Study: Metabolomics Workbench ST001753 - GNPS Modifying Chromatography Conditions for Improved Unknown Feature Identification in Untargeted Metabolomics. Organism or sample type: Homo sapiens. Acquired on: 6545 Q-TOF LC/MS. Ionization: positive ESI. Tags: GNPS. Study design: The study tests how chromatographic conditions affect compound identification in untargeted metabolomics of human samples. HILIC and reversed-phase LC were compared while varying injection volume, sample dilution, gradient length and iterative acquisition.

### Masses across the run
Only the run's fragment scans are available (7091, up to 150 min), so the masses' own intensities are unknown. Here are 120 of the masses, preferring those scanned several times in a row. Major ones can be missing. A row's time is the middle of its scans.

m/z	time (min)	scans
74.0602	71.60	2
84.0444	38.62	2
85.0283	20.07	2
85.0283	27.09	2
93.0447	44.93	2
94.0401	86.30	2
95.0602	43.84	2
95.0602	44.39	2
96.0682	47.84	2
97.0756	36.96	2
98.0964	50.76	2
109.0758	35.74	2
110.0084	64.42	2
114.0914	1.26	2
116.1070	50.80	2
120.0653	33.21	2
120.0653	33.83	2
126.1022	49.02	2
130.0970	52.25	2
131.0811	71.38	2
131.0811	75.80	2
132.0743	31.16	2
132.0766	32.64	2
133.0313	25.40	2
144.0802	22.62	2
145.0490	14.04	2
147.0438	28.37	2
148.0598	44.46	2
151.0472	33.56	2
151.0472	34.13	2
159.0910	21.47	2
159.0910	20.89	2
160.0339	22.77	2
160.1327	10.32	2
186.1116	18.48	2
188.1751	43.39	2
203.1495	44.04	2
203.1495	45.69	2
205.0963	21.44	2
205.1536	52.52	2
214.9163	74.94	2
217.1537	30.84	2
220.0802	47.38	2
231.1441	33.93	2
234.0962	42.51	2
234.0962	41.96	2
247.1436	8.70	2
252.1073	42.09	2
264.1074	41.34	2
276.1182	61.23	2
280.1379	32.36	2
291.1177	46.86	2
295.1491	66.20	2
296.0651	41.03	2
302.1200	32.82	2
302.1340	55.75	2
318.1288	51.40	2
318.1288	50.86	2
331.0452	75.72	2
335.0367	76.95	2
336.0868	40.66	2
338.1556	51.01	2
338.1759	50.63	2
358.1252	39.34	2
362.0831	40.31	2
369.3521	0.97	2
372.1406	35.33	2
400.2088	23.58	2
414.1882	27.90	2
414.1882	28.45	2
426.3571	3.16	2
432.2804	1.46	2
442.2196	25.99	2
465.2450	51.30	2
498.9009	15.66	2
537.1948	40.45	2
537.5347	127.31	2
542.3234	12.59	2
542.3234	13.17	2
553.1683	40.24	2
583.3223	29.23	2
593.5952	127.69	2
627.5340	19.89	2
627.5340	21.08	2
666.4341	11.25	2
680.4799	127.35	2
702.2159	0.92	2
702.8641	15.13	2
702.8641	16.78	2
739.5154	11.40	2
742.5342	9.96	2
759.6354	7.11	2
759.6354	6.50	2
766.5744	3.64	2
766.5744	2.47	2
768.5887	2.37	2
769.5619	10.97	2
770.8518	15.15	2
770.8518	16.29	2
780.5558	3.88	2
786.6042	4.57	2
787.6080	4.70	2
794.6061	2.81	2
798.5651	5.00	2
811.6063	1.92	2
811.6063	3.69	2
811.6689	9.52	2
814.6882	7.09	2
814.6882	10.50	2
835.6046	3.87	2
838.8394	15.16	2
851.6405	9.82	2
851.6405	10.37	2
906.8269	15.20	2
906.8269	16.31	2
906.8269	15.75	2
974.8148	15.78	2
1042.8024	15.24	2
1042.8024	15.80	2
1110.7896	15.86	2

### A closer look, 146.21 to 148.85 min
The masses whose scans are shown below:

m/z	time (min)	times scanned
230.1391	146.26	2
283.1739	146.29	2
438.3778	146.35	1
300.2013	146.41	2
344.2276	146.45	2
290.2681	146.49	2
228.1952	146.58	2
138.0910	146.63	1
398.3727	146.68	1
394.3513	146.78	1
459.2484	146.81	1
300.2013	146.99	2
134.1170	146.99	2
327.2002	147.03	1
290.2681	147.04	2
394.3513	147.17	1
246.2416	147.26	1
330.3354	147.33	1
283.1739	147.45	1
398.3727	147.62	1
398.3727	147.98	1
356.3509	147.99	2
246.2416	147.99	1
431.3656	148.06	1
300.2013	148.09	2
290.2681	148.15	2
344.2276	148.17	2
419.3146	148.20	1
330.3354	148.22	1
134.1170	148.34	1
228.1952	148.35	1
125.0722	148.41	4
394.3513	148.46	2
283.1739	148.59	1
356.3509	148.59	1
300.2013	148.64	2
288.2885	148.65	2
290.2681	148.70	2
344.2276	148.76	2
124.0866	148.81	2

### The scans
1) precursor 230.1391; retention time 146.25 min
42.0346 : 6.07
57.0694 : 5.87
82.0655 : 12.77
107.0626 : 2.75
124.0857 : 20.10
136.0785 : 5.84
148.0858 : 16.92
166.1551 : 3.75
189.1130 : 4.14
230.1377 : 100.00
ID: By mass alone: 82.0655 C5H8N+, 57.0694 C4H9+, 42.0346 C2H4N+. No formula scored well. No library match.

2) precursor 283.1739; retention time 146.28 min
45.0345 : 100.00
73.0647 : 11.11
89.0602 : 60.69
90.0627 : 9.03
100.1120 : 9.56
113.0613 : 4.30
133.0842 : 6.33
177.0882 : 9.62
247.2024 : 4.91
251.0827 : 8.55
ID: Best ion formula, uncertain: C12H27O7+. May be an in-source fragment. Estimated probability 0.71.
Peak assignments:
89.0602 C4H9O2+ (loss of C8H18O5)
73.0647 C4H9O+
45.0345 C2H5O+

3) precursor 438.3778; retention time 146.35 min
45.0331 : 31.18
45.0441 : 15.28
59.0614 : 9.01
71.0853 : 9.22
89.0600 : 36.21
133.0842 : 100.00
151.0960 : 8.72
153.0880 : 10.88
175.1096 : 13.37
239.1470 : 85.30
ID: By mass alone: 89.0600 C4H9O2+, 71.0853 C5H11+, 59.0614 C2H7N2+, 45.0331 C2H5O+. No formula scored well. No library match.

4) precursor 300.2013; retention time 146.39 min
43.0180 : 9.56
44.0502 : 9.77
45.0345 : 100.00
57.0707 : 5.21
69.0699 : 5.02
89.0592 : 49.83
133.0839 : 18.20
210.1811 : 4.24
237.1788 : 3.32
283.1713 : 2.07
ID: Likely Hexaethylene glycol, OCCOCCOCCOCCOCCOCCO (C12H26O7, [M+NH4]+). Estimated probability 0.89.
Chance of each structure for C12H26O7 [M+NH4]+:
Hexaethylene glycol, OCCOCCOCCOCCOCCOCCO: 89%
not listed: 11%
Peak assignments:
89.0592 C4H9O2+ (piece *CCOCCO)
69.0699 C5H9+
57.0707 C4H9+
45.0345 C2H5O+
43.0180 C2H3O+

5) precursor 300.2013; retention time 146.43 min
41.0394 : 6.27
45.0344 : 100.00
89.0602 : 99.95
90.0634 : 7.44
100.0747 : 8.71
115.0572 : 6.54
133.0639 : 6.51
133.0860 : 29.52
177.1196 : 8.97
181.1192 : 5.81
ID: Likely Hexaethylene glycol, OCCOCCOCCOCCOCCOCCO (C12H26O7, [M+NH4]+). Estimated probability 0.88.
Chance of each structure for C12H26O7 [M+NH4]+:
Hexaethylene glycol, OCCOCCOCCOCCOCCOCCO: 88%
not listed: 12%
Peak assignments:
133.0860 C6H13O3+ (piece *CCOCCOCCO)
133.0639 C9H9O+
89.0602 C4H9O2+ (piece *CCOCCO)
45.0344 C2H5O+
41.0394 C3H5+

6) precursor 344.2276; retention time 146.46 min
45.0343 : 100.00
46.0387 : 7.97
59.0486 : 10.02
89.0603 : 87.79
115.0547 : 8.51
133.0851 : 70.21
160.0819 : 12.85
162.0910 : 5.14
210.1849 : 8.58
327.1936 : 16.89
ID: [M+NH4]+ of C14H30O8; probably heptaethylene glycol, OCCOCCOCCOCCOCCOCCOCCO or a near isomer. Estimated probability 0.86. Likely class: Organooxygen compounds.
Chance of each structure for C14H30O8 [M+NH4]+:
heptaethylene glycol, OCCOCCOCCOCCOCCOCCOCCO: 44%
not listed: 56%
Peak assignments:
210.1849 C13H24NO+
162.0910 C10H12NO+
133.0851 C6H13O3+
115.0547 C9H7+
89.0603 C4H9O2+
59.0486 C3H7O+
45.0343 C2H5O+

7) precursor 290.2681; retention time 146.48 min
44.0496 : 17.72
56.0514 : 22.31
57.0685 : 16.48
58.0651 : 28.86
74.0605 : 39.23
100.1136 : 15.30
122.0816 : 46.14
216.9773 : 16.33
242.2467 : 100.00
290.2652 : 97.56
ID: Candidate ion formulas, none certain: C16H36NO3+ 0.52. Assuming C16H36NO3+: assigned product ions: 242.2467 C15H32NO+, 122.0816 C4H12NO3+, 74.0605 C3H8NO+, 58.0651 C3H8N+, 44.0496 C2H6N+. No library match.

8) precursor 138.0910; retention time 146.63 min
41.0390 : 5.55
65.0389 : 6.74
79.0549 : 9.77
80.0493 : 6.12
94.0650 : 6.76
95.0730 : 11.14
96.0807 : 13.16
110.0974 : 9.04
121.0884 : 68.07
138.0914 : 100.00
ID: Likely formula C8H11NO ([M+H]+, ion C8H12NO+). Estimated probability 0.73.
Chance of each structure:
2,4,6-Trimethylpyridine 1-oxide, Cc1cc(C)[n+]([O-])c(C)c1 as [M+H]+: 25%
1-hydroxy-2,4,5-trimethylpyridin-1-ium, Cc1cc(C)[n+](O)cc1C as [M]+: 13%
1-hydroxy-2,3,6-trimethylpyridin-1-ium, Cc1ccc(C)[n+](O)c1C as [M]+: 9%
1-hydroxy-2,3,4-trimethylpyridin-1-ium, Cc1cc[n+](O)c(C)c1C as [M]+: 7%
2,3,5-trimethyl-1-oxidopyridin-1-ium, Cc1cc(C)c(C)[n+]([O-])c1 as [M+H]+: 4%
not listed: 42%
Peak assignments:
138.0914 precursor
121.0884 C8H11N+•
110.0974 C7H12N+ (loss of CO)
96.0807 C6H10N+ (loss of C2H2O)
94.0650 C6H8N+ (loss of C2H4O)
80.0493 C5H6N+ (loss of C3H6O)
79.0549 C6H7+ (loss of C2H5NO)
65.0389 C5H5+ (loss of C3H7NO)
41.0390 C3H5+ (loss of C5H7NO)

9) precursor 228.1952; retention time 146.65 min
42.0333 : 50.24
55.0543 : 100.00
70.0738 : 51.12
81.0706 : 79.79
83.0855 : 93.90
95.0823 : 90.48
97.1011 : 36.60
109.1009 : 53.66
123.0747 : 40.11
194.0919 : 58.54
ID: The ion is C13H26NO2+. This scan alone may not settle the call. Estimated probability 0.98.
Peak assignments:
109.1009 C8H13+ (loss of C5H13NO2)
97.1011 C7H13+ (loss of C6H13NO2)
83.0855 C6H11+ (loss of C7H15NO2)
81.0706 C6H9+ (loss of C7H17NO2)
55.0543 C4H7+ (loss of C9H19NO2)
42.0333 C2H4N+ (loss of C11H22O2)

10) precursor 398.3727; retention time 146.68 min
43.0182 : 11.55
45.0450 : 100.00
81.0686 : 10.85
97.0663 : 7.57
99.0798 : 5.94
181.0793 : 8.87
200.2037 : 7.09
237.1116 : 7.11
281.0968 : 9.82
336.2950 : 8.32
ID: By mass alone: 43.0182 C2H3O+. Candidate ion formulas, none certain: C23H48N3O2+ 0.24. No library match.

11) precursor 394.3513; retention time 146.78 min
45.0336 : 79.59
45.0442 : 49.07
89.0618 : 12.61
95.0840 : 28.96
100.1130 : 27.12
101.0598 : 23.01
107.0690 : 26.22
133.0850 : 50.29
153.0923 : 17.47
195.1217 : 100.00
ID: Best ion formula, uncertain: C21H48NO5+. This spectrum alone may not be enough to confirm it. Estimated probability 0.60.
Peak assignments:
195.1217 C8H19O5+ (loss of C13H29N)
107.0690 C4H11O3+
101.0598 C5H9O2+
45.0336 C2H5O+

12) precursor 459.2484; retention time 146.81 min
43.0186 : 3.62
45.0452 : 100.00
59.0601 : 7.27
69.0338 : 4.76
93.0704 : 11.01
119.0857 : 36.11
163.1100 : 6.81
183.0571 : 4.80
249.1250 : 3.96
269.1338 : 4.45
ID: By mass alone: 119.0857 C9H11+, 93.0704 C7H9+, 59.0601 C2H7N2+. No formula scored well. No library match.

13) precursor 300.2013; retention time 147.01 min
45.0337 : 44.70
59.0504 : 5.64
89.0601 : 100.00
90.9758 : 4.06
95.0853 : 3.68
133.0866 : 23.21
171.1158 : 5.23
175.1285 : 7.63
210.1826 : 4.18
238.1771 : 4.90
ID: Likely Hexaethylene glycol, OCCOCCOCCOCCOCCOCCO (C12H26O7, [M+NH4]+). Estimated probability 0.88.
Chance of each structure for C12H26O7 [M+NH4]+:
Hexaethylene glycol, OCCOCCOCCOCCOCCOCCO: 88%
not listed: 12%
Peak assignments:
133.0866 C6H13O3+ (piece *CCOCCOCCO)
89.0601 C4H9O2+ (piece *CCOCCO)
45.0337 C2H5O+

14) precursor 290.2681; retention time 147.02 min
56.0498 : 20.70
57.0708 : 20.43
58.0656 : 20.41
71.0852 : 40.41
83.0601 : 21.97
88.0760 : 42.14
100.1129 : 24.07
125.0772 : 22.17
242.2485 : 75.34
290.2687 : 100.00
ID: Best ion formula, uncertain: C16H36NO3+. Estimated probability 0.86.
Peak assignments:
290.2687 precursor
242.2485 C15H32NO+ (loss of CH4O2)
100.1129 C6H14N+ (loss of C10H22O3)
88.0760 C4H10NO+
71.0852 C5H11+
58.0656 C3H8N+
57.0708 C4H9+
56.0498 C3H6N+

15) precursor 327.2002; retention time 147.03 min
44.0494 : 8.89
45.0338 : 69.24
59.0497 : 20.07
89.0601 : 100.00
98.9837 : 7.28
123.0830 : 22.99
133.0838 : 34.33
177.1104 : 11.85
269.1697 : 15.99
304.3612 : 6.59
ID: [M+H]+ of C14H30O8; best candidate, uncertain: heptaethylene glycol, OCCOCCOCCOCCOCCOCCOCCO. Another ion of the same compound would help confirm this. Estimated probability 0.56.
Peak assignments:
89.0601 C4H9O2+
59.0497 C3H7O+
45.0338 C2H5O+

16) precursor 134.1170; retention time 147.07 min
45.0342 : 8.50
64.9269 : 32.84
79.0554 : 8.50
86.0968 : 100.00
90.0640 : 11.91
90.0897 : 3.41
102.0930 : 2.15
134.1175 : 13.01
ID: Best ion formula, uncertain: C6H16NO2+. This spectrum alone may not be enough to confirm it. Estimated probability 0.84.
Peak assignments:
134.1175 precursor
86.0968 C5H12N+ (loss of CH4O2)
45.0342 C2H5O+ (loss of C4H11NO)

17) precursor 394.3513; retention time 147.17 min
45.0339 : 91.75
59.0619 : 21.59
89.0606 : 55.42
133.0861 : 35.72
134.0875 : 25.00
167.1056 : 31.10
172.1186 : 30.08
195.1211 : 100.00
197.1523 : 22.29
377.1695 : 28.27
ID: Best ion formula, uncertain: C21H48NO5+. Estimated probability 0.51.
Chance of each structure for C21H44O5 [M+NH4]+:
2-[2-[2-(2-tridecoxyethoxy)ethoxy]ethoxy]ethanol, CCCCCCCCCCCCCOCCOCCOCCOCCO: 44%
not listed: 56%
Peak assignments:
197.1523 C12H21O2+
195.1211 C8H19O5+ (loss of C13H29N)
167.1056 C10H15O2+
45.0339 C2H5O+

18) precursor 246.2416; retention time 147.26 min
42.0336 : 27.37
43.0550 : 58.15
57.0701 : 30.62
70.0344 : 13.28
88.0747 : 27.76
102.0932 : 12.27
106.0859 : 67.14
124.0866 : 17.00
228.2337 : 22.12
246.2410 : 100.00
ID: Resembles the [M+H]+ spectrum of Lauryldiethanolamine (CCCCCCCCCCCCN(CCO)CCO, m/z 274.2741); the precursor differs by -C2H4. So [M+H]+ of C14H31NO2. The scaffold is a hypothesis.
Peak assignments:
246.2410 precursor
228.2337 C14H30NO+ (loss of H2O)
106.0859 C4H12NO2+ (loss of C10H20)
88.0747 C4H10NO+ (loss of C10H22O)
57.0701 C4H9+ (loss of C10H23NO2)
43.0550 C3H7+
42.0336 C2H4N+

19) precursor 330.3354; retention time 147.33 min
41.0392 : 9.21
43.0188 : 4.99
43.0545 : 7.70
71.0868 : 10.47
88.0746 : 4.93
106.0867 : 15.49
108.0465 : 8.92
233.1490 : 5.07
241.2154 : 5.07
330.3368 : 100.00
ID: Best ion formula, uncertain: C20H44NO2+. Estimated probability 0.76.
Chance of each structure for C20H40O2 [M+NH4]+:
eicosanoate, CCCCCCCCCCCCCCCCCCCC(=O)O: 19%
ethyl stearate, CCCCCCCCCCCCCCCCCC(=O)OCC: 5%
not listed: 76%
Peak assignments:
330.3368 precursor
106.0867 C4H12NO2+
88.0746 C4H10NO+
43.0545 C3H7+
43.0188 C2H3O+
41.0392 C3H5+

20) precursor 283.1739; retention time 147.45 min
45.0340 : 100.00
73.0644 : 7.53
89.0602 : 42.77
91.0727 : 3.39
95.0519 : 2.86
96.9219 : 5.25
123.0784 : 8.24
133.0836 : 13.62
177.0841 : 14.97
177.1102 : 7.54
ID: Best ion formula, uncertain: C12H27O7+. May be an in-source fragment. Estimated probability 0.77.
Peak assignments:
89.0602 C4H9O2+ (loss of C8H18O5)
73.0644 C4H9O+
45.0340 C2H5O+

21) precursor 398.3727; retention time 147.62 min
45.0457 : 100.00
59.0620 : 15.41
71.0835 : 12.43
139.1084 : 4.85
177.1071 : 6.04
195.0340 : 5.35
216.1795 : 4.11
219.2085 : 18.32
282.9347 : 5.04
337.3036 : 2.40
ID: Candidate ion formulas, none certain: C23H48N3O2+ 0.09. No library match.

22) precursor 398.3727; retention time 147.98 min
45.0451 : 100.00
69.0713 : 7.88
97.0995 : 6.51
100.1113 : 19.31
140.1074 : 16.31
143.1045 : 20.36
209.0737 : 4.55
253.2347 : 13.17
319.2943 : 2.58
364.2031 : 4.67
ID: By mass alone: 100.1113 C6H14N+. Candidate ion formulas, none certain: C23H48N3O2+ 0.42. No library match.

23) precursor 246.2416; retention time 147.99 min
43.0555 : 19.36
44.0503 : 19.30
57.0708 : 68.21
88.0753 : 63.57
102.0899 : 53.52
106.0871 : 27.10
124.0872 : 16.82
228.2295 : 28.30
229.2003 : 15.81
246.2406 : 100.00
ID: Best ion formula, uncertain: C14H32NO2+. This spectrum alone may not be enough to confirm it. Estimated probability 0.63.
Peak assignments:
246.2406 precursor
57.0708 C4H9+ (loss of C10H23NO2)

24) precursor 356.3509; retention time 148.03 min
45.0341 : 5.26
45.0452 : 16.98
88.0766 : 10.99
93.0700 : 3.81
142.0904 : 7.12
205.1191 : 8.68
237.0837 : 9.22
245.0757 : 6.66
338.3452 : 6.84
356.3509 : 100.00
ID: Best ion formula, uncertain: C22H46NO2+.

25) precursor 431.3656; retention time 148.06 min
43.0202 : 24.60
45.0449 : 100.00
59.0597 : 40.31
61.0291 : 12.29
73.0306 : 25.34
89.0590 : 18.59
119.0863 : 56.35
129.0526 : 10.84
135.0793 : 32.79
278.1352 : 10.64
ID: By mass alone: 119.0863 C9H11+, 89.0590 C4H9O2+, 61.0291 C2H5O2+, 59.0597 C2H7N2+. Candidate ion formulas, none certain: C27H47N2O2+ 0.12. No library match.

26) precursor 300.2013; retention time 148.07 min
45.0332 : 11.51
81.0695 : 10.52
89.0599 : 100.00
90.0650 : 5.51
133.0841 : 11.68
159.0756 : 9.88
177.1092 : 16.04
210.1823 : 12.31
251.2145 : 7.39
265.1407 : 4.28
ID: Likely Hexaethylene glycol, OCCOCCOCCOCCOCCOCCO (C12H26O7, [M+NH4]+). This scan alone may not settle the call. Estimated probability 0.85.
Chance of each structure for C12H26O7 [M+NH4]+:
Hexaethylene glycol, OCCOCCOCCOCCOCCOCCO: 85%
not listed: 15%
Peak assignments:
89.0599 C4H9O2+ (piece *CCOCCO)
81.0695 C6H9+
45.0332 C2H5O+

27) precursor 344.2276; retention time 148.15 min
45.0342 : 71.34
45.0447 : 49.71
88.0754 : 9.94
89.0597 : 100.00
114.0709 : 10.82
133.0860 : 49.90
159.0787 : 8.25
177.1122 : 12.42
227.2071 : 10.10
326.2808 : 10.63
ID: By mass alone: 89.0597 C4H9O2+, 88.0754 C4H10NO+, 45.0342 C2H5O+. No formula scored well. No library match.

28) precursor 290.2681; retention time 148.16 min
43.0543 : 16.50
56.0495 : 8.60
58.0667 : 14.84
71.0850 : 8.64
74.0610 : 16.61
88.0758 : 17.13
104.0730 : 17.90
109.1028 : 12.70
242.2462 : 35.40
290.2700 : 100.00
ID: The ion is C16H36NO3+. This scan alone may not settle the call. Estimated probability 0.92.
Peak assignments:
290.2700 precursor
242.2462 C15H32NO+ (loss of CH4O2)
88.0758 C4H10NO+
74.0610 C3H8NO+
71.0850 C5H11+
56.0495 C3H6N+
43.0543 C3H7+

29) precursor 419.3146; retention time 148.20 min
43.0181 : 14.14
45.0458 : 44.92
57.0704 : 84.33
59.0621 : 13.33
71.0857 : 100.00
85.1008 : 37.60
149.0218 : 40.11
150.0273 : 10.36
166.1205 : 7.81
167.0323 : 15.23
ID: Best ion formula, uncertain: C26H43O4+. This spectrum alone may not be enough to confirm it. Estimated probability 0.73.
Peak assignments:
85.1008 C6H13+
71.0857 C5H11+
57.0704 C4H9+
43.0181 C2H3O+

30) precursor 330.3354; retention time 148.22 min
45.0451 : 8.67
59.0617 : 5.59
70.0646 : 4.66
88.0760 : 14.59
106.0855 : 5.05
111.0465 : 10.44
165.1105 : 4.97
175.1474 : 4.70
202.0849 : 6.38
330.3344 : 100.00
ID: Best ion formula, uncertain: C20H44NO2+.

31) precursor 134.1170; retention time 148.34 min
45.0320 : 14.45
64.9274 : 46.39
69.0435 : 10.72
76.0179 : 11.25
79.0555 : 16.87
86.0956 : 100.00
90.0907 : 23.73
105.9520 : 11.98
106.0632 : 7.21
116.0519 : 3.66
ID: Best ion formula, uncertain: C6H16NO2+. This spectrum alone may not be enough to confirm it. Estimated probability 0.84.
Peak assignments:
90.0907 C4H12NO+ (loss of C2H4O)
86.0956 C5H12N+ (loss of CH4O2)

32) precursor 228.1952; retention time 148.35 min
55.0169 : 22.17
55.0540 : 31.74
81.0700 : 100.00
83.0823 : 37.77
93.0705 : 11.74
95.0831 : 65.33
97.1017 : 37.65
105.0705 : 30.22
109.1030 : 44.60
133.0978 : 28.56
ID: Best ion formula, uncertain: C13H26NO2+. This spectrum alone may not be enough to confirm it. Estimated probability 0.70.
Peak assignments:
105.0705 C8H9+
97.1017 C7H13+ (loss of C6H13NO2)
93.0705 C7H9+
81.0700 C6H9+ (loss of C7H17NO2)
55.0540 C4H7+ (loss of C9H19NO2)
55.0169 C3H3O+ (loss of C10H23NO)

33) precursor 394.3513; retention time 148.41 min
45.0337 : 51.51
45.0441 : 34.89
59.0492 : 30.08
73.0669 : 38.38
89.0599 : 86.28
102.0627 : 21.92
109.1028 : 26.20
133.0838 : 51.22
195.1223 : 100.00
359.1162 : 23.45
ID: Best ion formula, uncertain: C21H48NO5+. Estimated probability 0.58.
Chance of each structure for C21H44O5 [M+NH4]+:
2-[2-[2-(2-tridecoxyethoxy)ethoxy]ethoxy]ethanol, CCCCCCCCCCCCCOCCOCCOCCOCCO: 38%
not listed: 62%
Peak assignments:
195.1223 C8H19O5+ (loss of C13H29N)
59.0492 C3H7O+
45.0337 C2H5O+

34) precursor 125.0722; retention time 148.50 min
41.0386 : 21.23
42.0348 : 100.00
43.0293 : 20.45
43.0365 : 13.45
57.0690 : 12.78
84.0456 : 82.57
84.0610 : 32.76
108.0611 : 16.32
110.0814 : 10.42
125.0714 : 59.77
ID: By mass alone: 42.0348 C2H4N+, 41.0386 C3H5+. No formula scored well. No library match.

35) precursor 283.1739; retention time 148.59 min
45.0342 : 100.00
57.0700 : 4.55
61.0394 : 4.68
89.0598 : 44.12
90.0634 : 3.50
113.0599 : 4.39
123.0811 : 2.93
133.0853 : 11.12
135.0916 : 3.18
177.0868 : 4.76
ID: C12H26O7, seen as [M+H]+; assigned to Hexaethylene glycol, OCCOCCOCCOCCOCCOCCO. Estimated probability 0.95. Likely class: Organooxygen compounds.
Chance of each structure for C12H26O7 [M+H]+:
Hexaethylene glycol, OCCOCCOCCOCCOCCOCCO: 95%
not listed: 5%
Peak assignments:
133.0853 C6H13O3+ (piece *CCOCCOCCO)
113.0599 C6H9O2+
89.0598 C4H9O2+ (piece *CCOCCO)
57.0700 C4H9+
45.0342 C2H5O+

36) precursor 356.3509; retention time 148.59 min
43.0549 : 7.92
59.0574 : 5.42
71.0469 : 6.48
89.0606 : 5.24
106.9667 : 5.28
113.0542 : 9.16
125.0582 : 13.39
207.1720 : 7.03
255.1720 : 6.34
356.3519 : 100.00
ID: Best ion formula, uncertain: C22H46NO2+.

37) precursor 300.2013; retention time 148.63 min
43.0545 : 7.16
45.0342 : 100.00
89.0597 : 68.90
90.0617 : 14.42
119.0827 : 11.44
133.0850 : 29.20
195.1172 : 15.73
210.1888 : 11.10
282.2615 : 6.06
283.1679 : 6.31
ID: Likely Hexaethylene glycol, OCCOCCOCCOCCOCCOCCO (C12H26O7, [M+NH4]+). Estimated probability 0.87.
Chance of each structure for C12H26O7 [M+NH4]+:
Hexaethylene glycol, OCCOCCOCCOCCOCCOCCO: 87%
not listed: 13%
Peak assignments:
133.0850 C6H13O3+ (piece *CCOCCOCCO)
89.0597 C4H9O2+ (piece *CCOCCO)
45.0342 C2H5O+
43.0545 C3H7+

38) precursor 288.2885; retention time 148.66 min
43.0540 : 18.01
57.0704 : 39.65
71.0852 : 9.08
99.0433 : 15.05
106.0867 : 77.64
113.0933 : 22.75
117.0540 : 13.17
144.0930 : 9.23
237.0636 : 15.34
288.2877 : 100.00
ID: The ion is C17H38NO2+. Estimated probability 0.93.
Peak assignments:
288.2877 precursor
106.0867 C4H12NO2+ (loss of C13H26)
71.0852 C5H11+
57.0704 C4H9+
43.0540 C3H7+

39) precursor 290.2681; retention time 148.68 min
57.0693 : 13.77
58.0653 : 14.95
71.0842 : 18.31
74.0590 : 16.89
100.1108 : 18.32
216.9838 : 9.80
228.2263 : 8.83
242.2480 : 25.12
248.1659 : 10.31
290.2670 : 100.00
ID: The ion is C16H36NO3+. Estimated probability 0.94. Likely class: Organonitrogen compounds.
Peak assignments:
290.2670 precursor
242.2480 C15H32NO+ (loss of CH4O2)
100.1108 C6H14N+ (loss of C10H22O3)
74.0590 C3H8NO+
71.0842 C5H11+
58.0653 C3H8N+
57.0693 C4H9+

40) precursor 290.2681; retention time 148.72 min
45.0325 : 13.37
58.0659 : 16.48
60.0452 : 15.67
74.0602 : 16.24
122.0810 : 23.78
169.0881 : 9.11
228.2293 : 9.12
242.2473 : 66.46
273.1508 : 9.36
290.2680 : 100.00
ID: The ion is C16H36NO3+. Estimated probability 0.92. Likely class: Organonitrogen compounds.
Peak assignments:
290.2680 precursor
242.2473 C15H32NO+ (loss of CH4O2)
122.0810 C4H12NO3+ (loss of C12H24)
74.0602 C3H8NO+
60.0452 C2H6NO+
58.0659 C3H8N+
45.0325 C2H5O+

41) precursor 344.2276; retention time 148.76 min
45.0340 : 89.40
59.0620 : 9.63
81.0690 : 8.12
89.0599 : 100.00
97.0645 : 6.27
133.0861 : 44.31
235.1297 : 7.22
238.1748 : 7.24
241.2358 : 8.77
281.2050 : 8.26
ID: [M+NH4]+ of C14H30O8; probably heptaethylene glycol, OCCOCCOCCOCCOCCOCCOCCO or a near isomer. Estimated probability 0.86. Likely class: Organooxygen compounds.
Chance of each structure for C14H30O8 [M+NH4]+:
heptaethylene glycol, OCCOCCOCCOCCOCCOCCOCCO: 44%
not listed: 56%
Peak assignments:
133.0861 C6H13O3+
97.0645 C6H9O+
89.0599 C4H9O2+
81.0690 C6H9+
45.0340 C2H5O+

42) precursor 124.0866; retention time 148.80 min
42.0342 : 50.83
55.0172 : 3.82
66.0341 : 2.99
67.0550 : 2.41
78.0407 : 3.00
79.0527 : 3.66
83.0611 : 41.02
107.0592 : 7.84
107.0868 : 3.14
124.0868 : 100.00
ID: The ion is C6H10N3+. Estimated probability 1.00.
Peak assignments:
124.0868 precursor
107.0592 C6H7N2+ (loss of NH3)
83.0611 C4H7N2+ (loss of C2H3N)
67.0550 C5H7+ (loss of CH3N3)
66.0341 C4H4N+ (loss of C2H6N2)
42.0342 C2H4N+ (loss of C4H6N2)

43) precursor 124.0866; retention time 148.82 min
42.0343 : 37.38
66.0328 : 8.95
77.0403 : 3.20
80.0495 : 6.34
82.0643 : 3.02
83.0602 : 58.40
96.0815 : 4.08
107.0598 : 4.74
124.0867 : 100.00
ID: The ion is C6H10N3+. Estimated probability 1.00.
Peak assignments:
124.0867 precursor
107.0598 C6H7N2+ (loss of NH3)
83.0602 C4H7N2+ (loss of C2H3N)
82.0643 C5H8N+ (loss of CH2N2)
80.0495 C5H6N+ (loss of CH4N2)
66.0328 C4H4N+ (loss of C2H6N2)
42.0343 C2H4N+ (loss of C4H6N2)

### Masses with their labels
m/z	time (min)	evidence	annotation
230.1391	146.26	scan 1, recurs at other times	unassigned (perhaps background, or a peak's tail)
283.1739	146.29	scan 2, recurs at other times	tentatively C12H27O7+ (perhaps background, or a peak's tail)
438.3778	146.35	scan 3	unassigned
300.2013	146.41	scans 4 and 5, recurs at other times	likely Hexaethylene glycol, C12H26O7 [M+NH4]+, usually a lab contaminant (perhaps background, or a peak's tail)
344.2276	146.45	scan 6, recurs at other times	likely heptaethylene glycol or an isomer, C14H30O8 [M+NH4]+, usually a lab contaminant (perhaps background, or a peak's tail)
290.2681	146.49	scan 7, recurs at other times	unassigned (perhaps background, or a peak's tail)
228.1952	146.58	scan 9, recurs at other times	probably C13H26NO2+ (perhaps background, or a peak's tail)
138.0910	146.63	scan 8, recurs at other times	probably C8H11NO [M+H]+ (perhaps background, or a peak's tail)
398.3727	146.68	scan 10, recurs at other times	unassigned (perhaps background, or a peak's tail)
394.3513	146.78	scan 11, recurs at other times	tentatively C21H48NO5+ (perhaps background, or a peak's tail)
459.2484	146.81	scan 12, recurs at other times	unassigned (perhaps background, or a peak's tail)
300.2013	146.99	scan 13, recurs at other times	likely Hexaethylene glycol, C12H26O7 [M+NH4]+, usually a lab contaminant (perhaps background, or a peak's tail)
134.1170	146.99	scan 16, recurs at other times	tentatively C6H16NO2+ (perhaps background, or a peak's tail)
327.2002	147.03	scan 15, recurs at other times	tentatively heptaethylene glycol, C14H30O8 [M+H]+, usually a lab contaminant (perhaps background, or a peak's tail)
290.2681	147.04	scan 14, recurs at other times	tentatively C16H36NO3+ (perhaps background, or a peak's tail)
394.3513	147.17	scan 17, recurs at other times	tentatively C21H48NO5+ (perhaps background, or a peak's tail)
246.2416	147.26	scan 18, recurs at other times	probably C14H31NO2 [M+H]+ (perhaps background, or a peak's tail)
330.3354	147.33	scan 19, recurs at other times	tentatively C20H44NO2+ (perhaps background, or a peak's tail)
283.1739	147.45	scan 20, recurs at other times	tentatively C12H27O7+ (perhaps background, or a peak's tail)
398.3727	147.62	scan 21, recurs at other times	unassigned (perhaps background, or a peak's tail)
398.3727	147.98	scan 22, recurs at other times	unassigned (perhaps background, or a peak's tail)
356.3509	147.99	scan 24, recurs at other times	tentatively C22H46NO2+ (perhaps background, or a peak's tail)
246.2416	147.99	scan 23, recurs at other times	tentatively C14H32NO2+ (perhaps background, or a peak's tail)
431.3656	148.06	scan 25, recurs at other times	unassigned (perhaps background, or a peak's tail)
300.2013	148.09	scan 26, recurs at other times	likely Hexaethylene glycol, C12H26O7 [M+NH4]+, usually a lab contaminant (perhaps background, or a peak's tail)
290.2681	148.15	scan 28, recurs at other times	probably C16H36NO3+ (perhaps background, or a peak's tail)
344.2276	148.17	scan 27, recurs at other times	unassigned (perhaps background, or a peak's tail)
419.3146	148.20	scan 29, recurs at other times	tentatively C26H43O4+ (perhaps background, or a peak's tail)
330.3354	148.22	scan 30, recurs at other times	tentatively C20H44NO2+ (perhaps background, or a peak's tail)
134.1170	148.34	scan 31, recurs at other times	tentatively C6H16NO2+ (perhaps background, or a peak's tail)
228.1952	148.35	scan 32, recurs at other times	tentatively C13H26NO2+ (perhaps background, or a peak's tail)
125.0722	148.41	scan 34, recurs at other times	unassigned (perhaps background, or a peak's tail)
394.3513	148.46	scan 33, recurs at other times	tentatively C21H48NO5+ (perhaps background, or a peak's tail)
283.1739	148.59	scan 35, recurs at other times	Hexaethylene glycol, C12H26O7 [M+H]+, usually a lab contaminant (perhaps background, or a peak's tail)
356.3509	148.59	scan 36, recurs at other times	tentatively C22H46NO2+ (perhaps background, or a peak's tail)
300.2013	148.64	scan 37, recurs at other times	likely Hexaethylene glycol, C12H26O7 [M+NH4]+, usually a lab contaminant (perhaps background, or a peak's tail)
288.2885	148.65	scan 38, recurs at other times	C17H38NO2+ (perhaps background, or a peak's tail)
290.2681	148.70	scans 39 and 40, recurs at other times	C16H36NO3+ (perhaps background, or a peak's tail)
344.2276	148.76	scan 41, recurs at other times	likely heptaethylene glycol or an isomer, C14H30O8 [M+NH4]+, usually a lab contaminant (perhaps background, or a peak's tail)
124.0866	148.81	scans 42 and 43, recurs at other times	C6H10N3+ (perhaps background, or a peak's tail)